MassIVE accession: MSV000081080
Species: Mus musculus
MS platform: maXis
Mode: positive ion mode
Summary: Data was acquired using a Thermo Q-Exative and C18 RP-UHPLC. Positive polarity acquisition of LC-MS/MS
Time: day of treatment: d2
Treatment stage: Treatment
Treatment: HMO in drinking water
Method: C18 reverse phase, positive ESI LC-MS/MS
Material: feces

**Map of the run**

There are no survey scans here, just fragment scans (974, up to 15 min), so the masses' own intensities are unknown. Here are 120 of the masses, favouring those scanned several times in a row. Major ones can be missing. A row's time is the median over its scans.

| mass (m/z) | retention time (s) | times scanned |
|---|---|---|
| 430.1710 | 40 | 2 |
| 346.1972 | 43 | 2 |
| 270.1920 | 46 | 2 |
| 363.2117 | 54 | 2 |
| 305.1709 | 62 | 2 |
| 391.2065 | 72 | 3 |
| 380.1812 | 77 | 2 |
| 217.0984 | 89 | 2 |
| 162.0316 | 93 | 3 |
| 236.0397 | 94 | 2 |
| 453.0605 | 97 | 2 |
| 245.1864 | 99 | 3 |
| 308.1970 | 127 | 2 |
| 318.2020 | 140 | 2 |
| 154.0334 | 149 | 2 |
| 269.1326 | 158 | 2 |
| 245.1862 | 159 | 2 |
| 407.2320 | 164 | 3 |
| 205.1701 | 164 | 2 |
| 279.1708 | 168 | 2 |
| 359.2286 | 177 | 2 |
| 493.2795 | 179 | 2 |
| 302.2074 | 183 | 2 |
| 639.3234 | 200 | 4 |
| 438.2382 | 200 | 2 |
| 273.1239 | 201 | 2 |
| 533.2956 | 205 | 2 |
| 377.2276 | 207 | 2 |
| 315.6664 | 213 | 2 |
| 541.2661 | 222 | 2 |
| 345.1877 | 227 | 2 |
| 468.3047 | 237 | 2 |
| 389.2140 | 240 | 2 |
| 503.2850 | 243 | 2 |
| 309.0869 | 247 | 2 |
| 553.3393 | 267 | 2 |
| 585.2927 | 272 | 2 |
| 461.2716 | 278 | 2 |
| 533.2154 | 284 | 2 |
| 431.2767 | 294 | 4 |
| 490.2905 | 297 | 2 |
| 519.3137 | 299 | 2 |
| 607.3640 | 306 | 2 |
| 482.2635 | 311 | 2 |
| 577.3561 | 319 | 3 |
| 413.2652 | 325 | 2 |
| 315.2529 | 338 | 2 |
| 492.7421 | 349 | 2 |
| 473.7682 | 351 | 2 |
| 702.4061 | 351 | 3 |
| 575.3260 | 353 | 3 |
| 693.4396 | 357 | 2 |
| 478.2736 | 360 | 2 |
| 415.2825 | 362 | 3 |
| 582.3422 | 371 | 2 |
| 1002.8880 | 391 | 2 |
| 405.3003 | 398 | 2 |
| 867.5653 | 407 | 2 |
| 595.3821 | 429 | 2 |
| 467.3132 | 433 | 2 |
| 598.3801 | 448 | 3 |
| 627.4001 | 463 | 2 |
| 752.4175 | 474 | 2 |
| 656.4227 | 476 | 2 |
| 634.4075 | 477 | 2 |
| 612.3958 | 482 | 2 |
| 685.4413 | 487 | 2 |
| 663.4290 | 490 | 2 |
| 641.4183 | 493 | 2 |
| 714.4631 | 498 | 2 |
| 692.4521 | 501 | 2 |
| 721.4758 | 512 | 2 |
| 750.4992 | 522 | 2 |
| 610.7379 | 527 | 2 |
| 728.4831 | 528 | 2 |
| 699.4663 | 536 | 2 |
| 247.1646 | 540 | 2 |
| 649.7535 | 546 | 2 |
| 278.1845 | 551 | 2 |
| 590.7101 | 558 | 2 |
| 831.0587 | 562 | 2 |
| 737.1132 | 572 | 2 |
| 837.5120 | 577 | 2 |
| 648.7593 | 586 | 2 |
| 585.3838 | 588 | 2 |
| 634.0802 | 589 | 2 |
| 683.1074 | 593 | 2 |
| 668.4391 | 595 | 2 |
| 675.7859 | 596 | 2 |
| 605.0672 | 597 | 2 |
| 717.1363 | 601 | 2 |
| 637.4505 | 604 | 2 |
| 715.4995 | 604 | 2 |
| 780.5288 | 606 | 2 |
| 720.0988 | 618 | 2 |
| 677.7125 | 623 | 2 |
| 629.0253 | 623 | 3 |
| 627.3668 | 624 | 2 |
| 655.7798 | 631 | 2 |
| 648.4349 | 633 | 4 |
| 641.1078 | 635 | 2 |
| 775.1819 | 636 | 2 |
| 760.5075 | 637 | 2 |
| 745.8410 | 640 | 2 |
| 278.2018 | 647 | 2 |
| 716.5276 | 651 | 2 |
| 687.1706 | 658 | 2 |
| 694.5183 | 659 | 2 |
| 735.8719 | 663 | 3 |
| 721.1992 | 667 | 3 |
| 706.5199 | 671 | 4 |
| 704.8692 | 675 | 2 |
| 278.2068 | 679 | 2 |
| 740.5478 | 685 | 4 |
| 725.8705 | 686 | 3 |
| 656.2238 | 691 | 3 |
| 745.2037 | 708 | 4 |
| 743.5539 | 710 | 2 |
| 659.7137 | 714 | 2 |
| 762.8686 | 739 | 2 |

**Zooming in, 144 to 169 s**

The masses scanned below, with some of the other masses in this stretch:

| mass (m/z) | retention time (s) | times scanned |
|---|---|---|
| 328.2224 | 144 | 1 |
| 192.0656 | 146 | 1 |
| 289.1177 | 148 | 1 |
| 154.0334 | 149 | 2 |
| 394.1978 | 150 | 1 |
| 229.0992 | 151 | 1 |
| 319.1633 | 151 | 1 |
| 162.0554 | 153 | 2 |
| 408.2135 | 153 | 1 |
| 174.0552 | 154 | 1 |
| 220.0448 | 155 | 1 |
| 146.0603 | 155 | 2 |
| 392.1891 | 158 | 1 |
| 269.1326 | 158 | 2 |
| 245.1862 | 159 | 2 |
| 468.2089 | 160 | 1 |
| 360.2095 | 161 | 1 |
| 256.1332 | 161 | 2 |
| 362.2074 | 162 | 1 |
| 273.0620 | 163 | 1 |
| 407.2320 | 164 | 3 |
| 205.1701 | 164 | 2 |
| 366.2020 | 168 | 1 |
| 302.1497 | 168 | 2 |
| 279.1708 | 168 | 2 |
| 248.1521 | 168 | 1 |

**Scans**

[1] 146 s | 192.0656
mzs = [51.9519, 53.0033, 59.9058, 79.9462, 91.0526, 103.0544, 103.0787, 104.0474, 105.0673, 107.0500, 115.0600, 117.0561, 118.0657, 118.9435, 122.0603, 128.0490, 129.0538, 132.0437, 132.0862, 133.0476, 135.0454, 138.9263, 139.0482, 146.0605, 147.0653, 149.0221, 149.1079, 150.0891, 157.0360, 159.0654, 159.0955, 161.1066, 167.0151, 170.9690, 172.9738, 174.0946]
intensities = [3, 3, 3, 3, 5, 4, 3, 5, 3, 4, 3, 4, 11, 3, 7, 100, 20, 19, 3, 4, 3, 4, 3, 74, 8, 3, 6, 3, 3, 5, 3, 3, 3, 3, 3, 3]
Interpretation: C10H9NO3, [M+H]+: (2-oxo-2,3-dihydro-1H-indol-3-yl)acetic acid or an isomer (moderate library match). O=C(O)CC1C(O)=Nc2ccccc21 Ambiguous: 2-oxo-1,2,3,4-tetrahydroquinoline-4-carboxylic acid (O=C1CC(C(=O)O)c2ccccc2N1) fits too.
Peaks:
- 118.0657: C8H8N+ loss of C2H2O3
- 128.0490: C9H6N+ loss of CH2O2 + H2O
- 132.0437: C8H6NO+ loss of C2H4O2
- 146.0605: C9H8NO+ loss of CH2O2

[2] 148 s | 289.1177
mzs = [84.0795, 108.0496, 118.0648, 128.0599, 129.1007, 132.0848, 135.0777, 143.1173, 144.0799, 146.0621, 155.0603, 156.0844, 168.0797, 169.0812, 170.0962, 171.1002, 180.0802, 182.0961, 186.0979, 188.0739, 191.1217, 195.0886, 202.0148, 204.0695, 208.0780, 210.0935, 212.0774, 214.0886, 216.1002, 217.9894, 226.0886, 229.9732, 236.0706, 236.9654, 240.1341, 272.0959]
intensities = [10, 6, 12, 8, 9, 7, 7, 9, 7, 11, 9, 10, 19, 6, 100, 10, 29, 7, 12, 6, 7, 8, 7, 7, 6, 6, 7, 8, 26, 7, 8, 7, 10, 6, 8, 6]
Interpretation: C15H17N2O4+; most likely C15H16N2O4 as [M+H]+. No structure assigned.
Peaks:
- 118.0648: C8H8N+
- 144.0799: C10H10N+
- 155.0603: C10H7N2+
- 168.0797: C12H10N+
- 170.0962: C12H12N+
- 180.0802: C13H10N+
- 182.0961: C13H12N+
- 236.0706: C15H10NO2+ loss of 2 H2O + NH3
Ranked candidates for C15H16N2O4 [M+H]+:
- O=C(O)CCC1NC(C(=O)O)Cc2c1[nH]c1ccccc21 0.15
- O=C(O)CCC1(C(=O)O)NCCc2c1[nH]c1ccccc21 0.13
- none of these 0.72

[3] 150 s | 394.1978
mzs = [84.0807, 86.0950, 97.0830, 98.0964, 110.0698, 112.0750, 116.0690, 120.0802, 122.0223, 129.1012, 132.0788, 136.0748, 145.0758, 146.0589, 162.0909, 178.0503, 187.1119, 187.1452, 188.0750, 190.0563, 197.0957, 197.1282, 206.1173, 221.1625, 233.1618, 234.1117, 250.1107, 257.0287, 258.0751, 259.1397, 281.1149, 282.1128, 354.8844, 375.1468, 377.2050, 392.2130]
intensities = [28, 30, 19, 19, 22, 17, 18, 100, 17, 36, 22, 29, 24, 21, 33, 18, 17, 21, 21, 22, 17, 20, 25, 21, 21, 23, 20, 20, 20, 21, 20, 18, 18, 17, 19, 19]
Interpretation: Low-mass fragments fit 145.0758 C9H9N2+, 120.0802 C8H10N+, 98.0964 C6H12N+, 84.0807 C5H10N+. Formula: undetermined. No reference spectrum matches.

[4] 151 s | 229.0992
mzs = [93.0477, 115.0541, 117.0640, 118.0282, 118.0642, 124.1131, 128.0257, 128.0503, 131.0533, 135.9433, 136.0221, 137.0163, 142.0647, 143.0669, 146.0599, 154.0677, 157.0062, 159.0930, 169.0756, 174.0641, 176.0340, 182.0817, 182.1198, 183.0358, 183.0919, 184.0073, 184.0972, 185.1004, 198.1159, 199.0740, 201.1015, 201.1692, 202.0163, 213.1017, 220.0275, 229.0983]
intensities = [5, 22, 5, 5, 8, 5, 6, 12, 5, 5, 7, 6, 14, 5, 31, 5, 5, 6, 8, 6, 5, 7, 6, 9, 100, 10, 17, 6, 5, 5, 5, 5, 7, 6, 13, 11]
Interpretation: Low-mass fragments fit 115.0541 C9H7+. Formula: undetermined. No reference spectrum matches.

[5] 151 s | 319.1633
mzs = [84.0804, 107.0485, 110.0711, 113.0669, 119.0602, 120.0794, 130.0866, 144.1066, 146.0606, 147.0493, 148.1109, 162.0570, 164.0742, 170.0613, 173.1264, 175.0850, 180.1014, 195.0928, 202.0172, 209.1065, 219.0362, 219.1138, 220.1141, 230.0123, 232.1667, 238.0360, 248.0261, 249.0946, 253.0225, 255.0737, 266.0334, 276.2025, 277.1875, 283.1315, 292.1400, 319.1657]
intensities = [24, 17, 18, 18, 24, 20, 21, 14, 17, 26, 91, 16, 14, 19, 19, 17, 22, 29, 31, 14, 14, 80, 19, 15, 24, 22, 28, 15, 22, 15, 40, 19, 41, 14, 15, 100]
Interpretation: Low-mass fragments fit 130.0866 C6H12NO2+, 119.0602 C7H7N2+, 110.0711 C5H8N3+, 84.0804 C5H10N+. Formula: undetermined. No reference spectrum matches.

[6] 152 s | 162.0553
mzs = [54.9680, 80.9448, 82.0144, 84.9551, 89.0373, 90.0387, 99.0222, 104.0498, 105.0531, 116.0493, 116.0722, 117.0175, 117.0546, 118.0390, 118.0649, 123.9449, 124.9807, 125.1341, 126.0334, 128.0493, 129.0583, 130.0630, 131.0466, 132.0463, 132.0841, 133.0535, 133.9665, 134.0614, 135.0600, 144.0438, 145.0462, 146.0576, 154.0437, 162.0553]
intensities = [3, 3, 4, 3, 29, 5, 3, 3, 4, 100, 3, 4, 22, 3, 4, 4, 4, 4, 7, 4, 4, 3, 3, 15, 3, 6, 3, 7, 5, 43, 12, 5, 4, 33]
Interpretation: C9H8NO2+; most likely C9H7NO2 as [M+H]+. No structure assigned. A better scan would help confirm this.
Peaks:
- 116.0493: C8H6N+ loss of CH2O2
- 118.0649: C8H8N+ loss of CO2
- 144.0438: C9H6NO+ loss of H2O
- 162.0553: precursor
Ranked candidates for C9H7NO2 [M+H]+:
- 2,8-Quinolinediol, O=c1ccc2cccc(O)c2[nH]1 0.09
- Quinoline-4,8-diol, Oc1ccnc2c(O)cccc12 0.03
- quinoline-2,6-diol, Oc1ccc2nc(O)ccc2c1 0.03
- none of these 0.85

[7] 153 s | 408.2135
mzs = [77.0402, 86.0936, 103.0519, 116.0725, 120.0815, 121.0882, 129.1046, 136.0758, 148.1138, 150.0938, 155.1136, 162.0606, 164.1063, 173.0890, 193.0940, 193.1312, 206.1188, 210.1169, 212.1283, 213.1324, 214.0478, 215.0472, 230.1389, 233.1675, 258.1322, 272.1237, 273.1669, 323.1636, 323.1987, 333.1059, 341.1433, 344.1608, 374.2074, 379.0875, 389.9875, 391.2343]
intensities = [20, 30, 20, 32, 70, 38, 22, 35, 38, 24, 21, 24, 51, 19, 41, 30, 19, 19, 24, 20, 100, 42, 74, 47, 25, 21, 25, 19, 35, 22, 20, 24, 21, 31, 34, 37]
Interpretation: The ion is C20H30N3O6+. A better scan would help confirm this.

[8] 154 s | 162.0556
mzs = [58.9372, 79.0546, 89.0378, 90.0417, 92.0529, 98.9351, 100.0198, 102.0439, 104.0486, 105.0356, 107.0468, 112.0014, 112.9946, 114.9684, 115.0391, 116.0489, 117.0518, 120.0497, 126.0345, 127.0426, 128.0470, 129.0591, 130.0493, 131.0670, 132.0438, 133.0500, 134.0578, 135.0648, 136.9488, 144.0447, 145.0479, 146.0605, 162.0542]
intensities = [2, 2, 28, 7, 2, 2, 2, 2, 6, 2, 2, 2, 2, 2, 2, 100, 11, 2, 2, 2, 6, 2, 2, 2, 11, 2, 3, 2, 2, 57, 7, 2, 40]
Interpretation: C9H8NO2+; most likely C9H7NO2 as [M+H]+. No structure assigned. Class: Quinolines and derivatives.
Peaks:
- 89.0378: C7H5+ loss of C2H3NO2
- 104.0486: C7H6N+ loss of C2H2O2
- 116.0489: C8H6N+ loss of CH2O2
- 132.0438: C8H6NO+ loss of CH2O
- 144.0447: C9H6NO+ loss of H2O
- 162.0542: precursor

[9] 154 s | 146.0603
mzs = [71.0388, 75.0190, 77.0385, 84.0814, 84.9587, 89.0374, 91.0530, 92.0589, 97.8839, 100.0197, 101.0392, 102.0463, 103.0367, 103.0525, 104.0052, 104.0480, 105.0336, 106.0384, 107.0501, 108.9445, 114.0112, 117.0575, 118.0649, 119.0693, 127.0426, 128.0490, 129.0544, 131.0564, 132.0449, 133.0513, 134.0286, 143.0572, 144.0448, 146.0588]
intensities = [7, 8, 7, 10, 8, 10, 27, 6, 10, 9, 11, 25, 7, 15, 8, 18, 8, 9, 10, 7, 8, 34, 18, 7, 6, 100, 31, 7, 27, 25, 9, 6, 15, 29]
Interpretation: The ion is C9H8NO+.
Peaks:
- 77.0385: C6H5+ loss of C3H3NO
- 101.0392: C8H5+ loss of CH3NO
- 102.0463: C8H6+•
- 105.0336: C7H5O+ loss of C2H3N
- 117.0575: C8H7N+•
- 118.0649: C8H8N+ loss of CO
- 128.0490: C9H6N+ loss of H2O
- 132.0449: C8H6NO+ loss of CH2
- 133.0513: C8H7NO+•
- 146.0588: precursor

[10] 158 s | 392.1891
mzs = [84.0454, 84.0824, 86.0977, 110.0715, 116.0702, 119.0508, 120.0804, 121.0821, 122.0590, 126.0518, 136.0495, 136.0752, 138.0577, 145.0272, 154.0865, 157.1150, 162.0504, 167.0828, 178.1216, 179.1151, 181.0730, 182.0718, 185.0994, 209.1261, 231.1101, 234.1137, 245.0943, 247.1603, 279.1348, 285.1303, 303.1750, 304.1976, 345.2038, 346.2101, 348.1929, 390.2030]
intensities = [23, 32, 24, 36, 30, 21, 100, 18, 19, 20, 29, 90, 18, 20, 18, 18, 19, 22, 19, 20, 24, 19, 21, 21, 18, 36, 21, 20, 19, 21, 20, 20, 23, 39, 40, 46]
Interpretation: Low-mass fragments fit 154.0865 C8H12NO2+, 120.0804 C8H10N+, 116.0702 C5H10NO2+. Formula: undetermined. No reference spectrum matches.

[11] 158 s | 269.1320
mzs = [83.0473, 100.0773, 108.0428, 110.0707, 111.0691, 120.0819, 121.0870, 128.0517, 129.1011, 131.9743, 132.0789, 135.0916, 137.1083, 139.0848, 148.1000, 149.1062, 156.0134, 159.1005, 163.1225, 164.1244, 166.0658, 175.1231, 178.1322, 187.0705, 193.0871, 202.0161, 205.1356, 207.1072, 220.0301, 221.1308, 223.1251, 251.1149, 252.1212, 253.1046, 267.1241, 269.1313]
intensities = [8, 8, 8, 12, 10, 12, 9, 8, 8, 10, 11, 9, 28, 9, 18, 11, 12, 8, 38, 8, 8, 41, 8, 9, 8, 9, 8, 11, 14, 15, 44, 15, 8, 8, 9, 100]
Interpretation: Ion formula probably C13H21N2O2S+.

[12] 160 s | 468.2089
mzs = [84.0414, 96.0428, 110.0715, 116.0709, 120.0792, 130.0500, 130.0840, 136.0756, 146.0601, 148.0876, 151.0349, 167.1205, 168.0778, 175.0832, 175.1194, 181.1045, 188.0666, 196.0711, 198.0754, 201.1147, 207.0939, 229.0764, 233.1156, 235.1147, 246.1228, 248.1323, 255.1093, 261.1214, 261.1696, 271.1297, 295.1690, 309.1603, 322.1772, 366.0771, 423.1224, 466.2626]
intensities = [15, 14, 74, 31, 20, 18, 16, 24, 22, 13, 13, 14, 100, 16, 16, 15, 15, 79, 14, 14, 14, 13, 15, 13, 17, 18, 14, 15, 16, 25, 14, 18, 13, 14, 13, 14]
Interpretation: Low-mass fragments fit 136.0756 C8H10NO+, 130.0500 C5H8NO3+, 116.0709 C5H10NO2+. Formula: undetermined. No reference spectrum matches.

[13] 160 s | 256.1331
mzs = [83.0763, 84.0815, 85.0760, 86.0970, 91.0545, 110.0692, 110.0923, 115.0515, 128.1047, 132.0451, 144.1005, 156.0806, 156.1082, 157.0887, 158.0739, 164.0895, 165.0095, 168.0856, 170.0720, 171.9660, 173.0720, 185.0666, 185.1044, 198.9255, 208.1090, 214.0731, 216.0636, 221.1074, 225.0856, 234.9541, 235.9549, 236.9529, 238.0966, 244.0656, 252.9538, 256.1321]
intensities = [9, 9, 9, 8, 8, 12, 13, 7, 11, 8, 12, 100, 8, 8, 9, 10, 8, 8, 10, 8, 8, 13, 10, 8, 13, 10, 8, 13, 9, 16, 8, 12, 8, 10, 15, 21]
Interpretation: Ion formula probably C16H18NO2+.

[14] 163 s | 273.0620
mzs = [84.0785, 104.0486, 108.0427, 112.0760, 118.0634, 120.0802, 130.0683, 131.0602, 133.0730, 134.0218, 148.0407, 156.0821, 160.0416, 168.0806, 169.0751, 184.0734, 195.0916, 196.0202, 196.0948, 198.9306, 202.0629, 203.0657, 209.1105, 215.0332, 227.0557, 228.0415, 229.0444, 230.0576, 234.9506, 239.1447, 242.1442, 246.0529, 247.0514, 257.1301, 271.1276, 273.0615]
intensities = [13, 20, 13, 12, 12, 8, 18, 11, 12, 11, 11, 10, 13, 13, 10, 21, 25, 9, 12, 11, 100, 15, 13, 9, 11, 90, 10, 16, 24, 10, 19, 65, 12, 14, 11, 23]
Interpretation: Losses from the precursor: CH2O2 to 227.0557. Low-mass fragments fit 131.0602 C8H7N2+, 120.0802 C8H10N+, 112.0760 C6H10NO+, 104.0486 C7H6N+. Formula: undetermined. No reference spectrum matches.

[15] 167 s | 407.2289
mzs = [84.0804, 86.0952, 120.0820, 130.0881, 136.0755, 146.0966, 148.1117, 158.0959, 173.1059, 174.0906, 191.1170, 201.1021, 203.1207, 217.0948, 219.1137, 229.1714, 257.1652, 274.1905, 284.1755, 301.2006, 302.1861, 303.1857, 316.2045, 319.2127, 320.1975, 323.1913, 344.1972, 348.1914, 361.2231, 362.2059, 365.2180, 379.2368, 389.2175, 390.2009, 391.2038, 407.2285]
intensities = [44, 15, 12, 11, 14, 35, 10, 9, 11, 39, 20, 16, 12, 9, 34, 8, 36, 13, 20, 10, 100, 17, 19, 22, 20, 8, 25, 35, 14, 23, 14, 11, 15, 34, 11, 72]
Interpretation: The ion is C20H31N4O5+.
Peaks:
- 84.0804: C5H10N+
- 136.0755: C8H10NO+
- 146.0966: C10H12N+
- 148.1117: C10H14N+
- 158.0959: C11H12N+
- 174.0906: C11H12NO+
- 191.1170: C11H15N2O+
- 201.1021: C12H13N2O+
- 257.1652: C16H21N2O+
- 274.1905: C16H24N3O+
- 284.1755: C17H22N3O+
- 302.1861: C17H24N3O2+
- 319.2127: C17H27N4O2+ loss of C3H4O3
- 320.1975: C17H26N3O3+ loss of C3H5NO2
- 344.1972: C19H26N3O3+ loss of CH5NO2
- 348.1914: C18H26N3O4+ loss of C2H5NO
- 361.2231: C19H29N4O3+ loss of CH2O2
- 362.2059: C19H28N3O4+ loss of CH3NO
- 365.2180: C18H29N4O4+ loss of C2H2O
- 389.2175: C20H29N4O4+ loss of H2O
- 390.2009: C20H28N3O5+ loss of NH3
- 407.2285: precursor

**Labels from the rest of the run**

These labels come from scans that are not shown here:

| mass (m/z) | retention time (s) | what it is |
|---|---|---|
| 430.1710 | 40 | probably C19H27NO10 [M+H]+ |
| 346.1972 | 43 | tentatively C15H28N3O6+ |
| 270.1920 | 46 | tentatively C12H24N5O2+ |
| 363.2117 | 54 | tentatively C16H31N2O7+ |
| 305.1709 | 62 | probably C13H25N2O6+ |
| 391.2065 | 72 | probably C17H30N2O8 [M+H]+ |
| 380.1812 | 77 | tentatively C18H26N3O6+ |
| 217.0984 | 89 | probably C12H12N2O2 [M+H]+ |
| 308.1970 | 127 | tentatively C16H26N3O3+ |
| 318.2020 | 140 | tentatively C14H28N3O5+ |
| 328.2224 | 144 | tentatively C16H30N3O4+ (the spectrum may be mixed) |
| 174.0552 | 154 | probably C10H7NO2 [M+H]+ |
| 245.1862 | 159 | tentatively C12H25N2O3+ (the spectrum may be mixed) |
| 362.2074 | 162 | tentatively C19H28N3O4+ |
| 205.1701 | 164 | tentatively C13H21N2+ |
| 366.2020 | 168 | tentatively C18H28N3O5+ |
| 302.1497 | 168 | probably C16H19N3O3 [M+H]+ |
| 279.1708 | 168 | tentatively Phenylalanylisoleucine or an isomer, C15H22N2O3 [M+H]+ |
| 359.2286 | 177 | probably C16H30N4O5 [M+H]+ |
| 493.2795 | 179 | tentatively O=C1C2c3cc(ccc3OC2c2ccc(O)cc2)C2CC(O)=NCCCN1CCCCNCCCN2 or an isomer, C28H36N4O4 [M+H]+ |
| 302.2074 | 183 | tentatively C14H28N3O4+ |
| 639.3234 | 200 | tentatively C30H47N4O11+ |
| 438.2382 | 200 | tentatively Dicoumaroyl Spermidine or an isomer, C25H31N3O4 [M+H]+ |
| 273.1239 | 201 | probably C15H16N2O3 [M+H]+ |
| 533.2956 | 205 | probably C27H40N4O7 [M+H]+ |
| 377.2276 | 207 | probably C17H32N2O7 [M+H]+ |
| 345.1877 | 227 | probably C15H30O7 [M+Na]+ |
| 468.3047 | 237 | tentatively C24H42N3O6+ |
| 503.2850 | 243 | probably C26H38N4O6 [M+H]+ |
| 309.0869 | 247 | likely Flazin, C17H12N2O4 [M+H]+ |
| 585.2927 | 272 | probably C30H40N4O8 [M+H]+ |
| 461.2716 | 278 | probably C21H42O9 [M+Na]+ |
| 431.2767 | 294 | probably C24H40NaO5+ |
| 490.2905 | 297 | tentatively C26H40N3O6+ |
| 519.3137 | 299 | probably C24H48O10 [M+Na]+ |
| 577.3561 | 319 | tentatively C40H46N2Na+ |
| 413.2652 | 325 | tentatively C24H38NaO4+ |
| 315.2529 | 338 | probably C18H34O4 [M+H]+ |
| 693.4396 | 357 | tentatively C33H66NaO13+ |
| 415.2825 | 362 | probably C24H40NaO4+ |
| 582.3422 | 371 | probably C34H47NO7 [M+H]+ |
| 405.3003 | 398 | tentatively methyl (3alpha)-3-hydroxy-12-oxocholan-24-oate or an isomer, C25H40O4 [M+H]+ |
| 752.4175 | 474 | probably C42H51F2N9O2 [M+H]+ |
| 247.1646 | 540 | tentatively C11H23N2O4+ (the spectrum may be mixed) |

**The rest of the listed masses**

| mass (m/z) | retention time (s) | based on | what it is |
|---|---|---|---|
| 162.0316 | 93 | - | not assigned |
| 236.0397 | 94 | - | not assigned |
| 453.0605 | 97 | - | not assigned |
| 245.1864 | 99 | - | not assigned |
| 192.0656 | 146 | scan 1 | tentatively (2-oxo-2,3-dihydro-1H-indol-3-yl)acetic acid or an isomer, C10H9NO3 [M+H]+ |
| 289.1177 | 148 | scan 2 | probably C15H16N2O4 [M+H]+ |
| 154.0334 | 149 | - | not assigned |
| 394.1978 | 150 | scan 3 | not assigned |
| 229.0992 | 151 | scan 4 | not assigned |
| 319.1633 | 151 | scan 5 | not assigned |
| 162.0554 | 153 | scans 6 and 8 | probably C9H7NO2 [M+H]+ |
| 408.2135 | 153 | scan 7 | probably C20H30N3O6+ |
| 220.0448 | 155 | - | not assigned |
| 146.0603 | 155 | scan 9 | C9H8NO+ |
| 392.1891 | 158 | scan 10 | not assigned |
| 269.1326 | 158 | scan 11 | tentatively C13H21N2O2S+ |
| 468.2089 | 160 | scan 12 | not assigned |
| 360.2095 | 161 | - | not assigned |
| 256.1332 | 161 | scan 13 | tentatively C16H18NO2+ |
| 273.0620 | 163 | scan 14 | not assigned |
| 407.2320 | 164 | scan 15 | C20H31N4O5+ |
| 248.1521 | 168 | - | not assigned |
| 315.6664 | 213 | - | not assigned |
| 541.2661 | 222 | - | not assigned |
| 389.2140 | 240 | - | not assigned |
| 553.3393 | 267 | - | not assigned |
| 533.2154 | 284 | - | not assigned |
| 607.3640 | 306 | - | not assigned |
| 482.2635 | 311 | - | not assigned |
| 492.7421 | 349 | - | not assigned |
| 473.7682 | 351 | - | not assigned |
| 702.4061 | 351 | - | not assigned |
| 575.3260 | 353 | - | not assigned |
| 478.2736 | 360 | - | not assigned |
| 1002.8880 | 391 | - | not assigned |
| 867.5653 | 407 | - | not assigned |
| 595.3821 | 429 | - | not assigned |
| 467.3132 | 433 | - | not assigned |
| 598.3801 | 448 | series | probably an ethoxylated polymer, in a series with steps of C2H4O |
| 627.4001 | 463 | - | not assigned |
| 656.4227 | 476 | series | probably an ethoxylated polymer, in a series with steps of C2H4O |
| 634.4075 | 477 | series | probably an ethoxylated polymer, in a series with steps of C2H4O |
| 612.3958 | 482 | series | probably an ethoxylated polymer, in a series with steps of C2H4O |
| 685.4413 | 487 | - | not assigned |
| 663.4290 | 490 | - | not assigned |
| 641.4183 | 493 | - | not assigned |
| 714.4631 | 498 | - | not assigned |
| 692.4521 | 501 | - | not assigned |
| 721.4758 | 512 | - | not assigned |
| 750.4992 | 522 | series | probably an ethoxylated polymer, in a series with steps of C2H4O |
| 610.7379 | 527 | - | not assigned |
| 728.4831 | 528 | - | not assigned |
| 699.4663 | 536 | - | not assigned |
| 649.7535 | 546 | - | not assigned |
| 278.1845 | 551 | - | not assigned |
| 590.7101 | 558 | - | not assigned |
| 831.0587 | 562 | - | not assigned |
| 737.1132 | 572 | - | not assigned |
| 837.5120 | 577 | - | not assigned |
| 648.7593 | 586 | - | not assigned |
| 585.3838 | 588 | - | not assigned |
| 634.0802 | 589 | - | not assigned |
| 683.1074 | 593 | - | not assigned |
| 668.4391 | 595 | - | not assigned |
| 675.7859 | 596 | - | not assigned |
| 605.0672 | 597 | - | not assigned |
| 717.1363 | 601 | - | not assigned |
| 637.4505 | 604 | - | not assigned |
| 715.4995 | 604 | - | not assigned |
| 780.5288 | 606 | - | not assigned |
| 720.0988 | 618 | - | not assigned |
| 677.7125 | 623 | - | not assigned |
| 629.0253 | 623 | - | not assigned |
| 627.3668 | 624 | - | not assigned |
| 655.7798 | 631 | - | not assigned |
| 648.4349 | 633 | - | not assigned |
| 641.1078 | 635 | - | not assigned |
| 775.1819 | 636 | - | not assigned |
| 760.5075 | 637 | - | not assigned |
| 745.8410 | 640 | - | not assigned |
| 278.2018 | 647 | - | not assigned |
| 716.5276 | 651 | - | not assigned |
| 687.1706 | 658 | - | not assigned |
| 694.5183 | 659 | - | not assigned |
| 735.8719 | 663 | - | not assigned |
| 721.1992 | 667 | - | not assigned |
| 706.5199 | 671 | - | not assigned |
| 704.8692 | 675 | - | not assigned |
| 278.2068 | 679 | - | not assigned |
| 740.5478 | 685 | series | probably an ethoxylated polymer, in a series with steps of C2H4O |
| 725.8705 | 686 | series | probably an ethoxylated polymer, in a series with steps of C2H4O |
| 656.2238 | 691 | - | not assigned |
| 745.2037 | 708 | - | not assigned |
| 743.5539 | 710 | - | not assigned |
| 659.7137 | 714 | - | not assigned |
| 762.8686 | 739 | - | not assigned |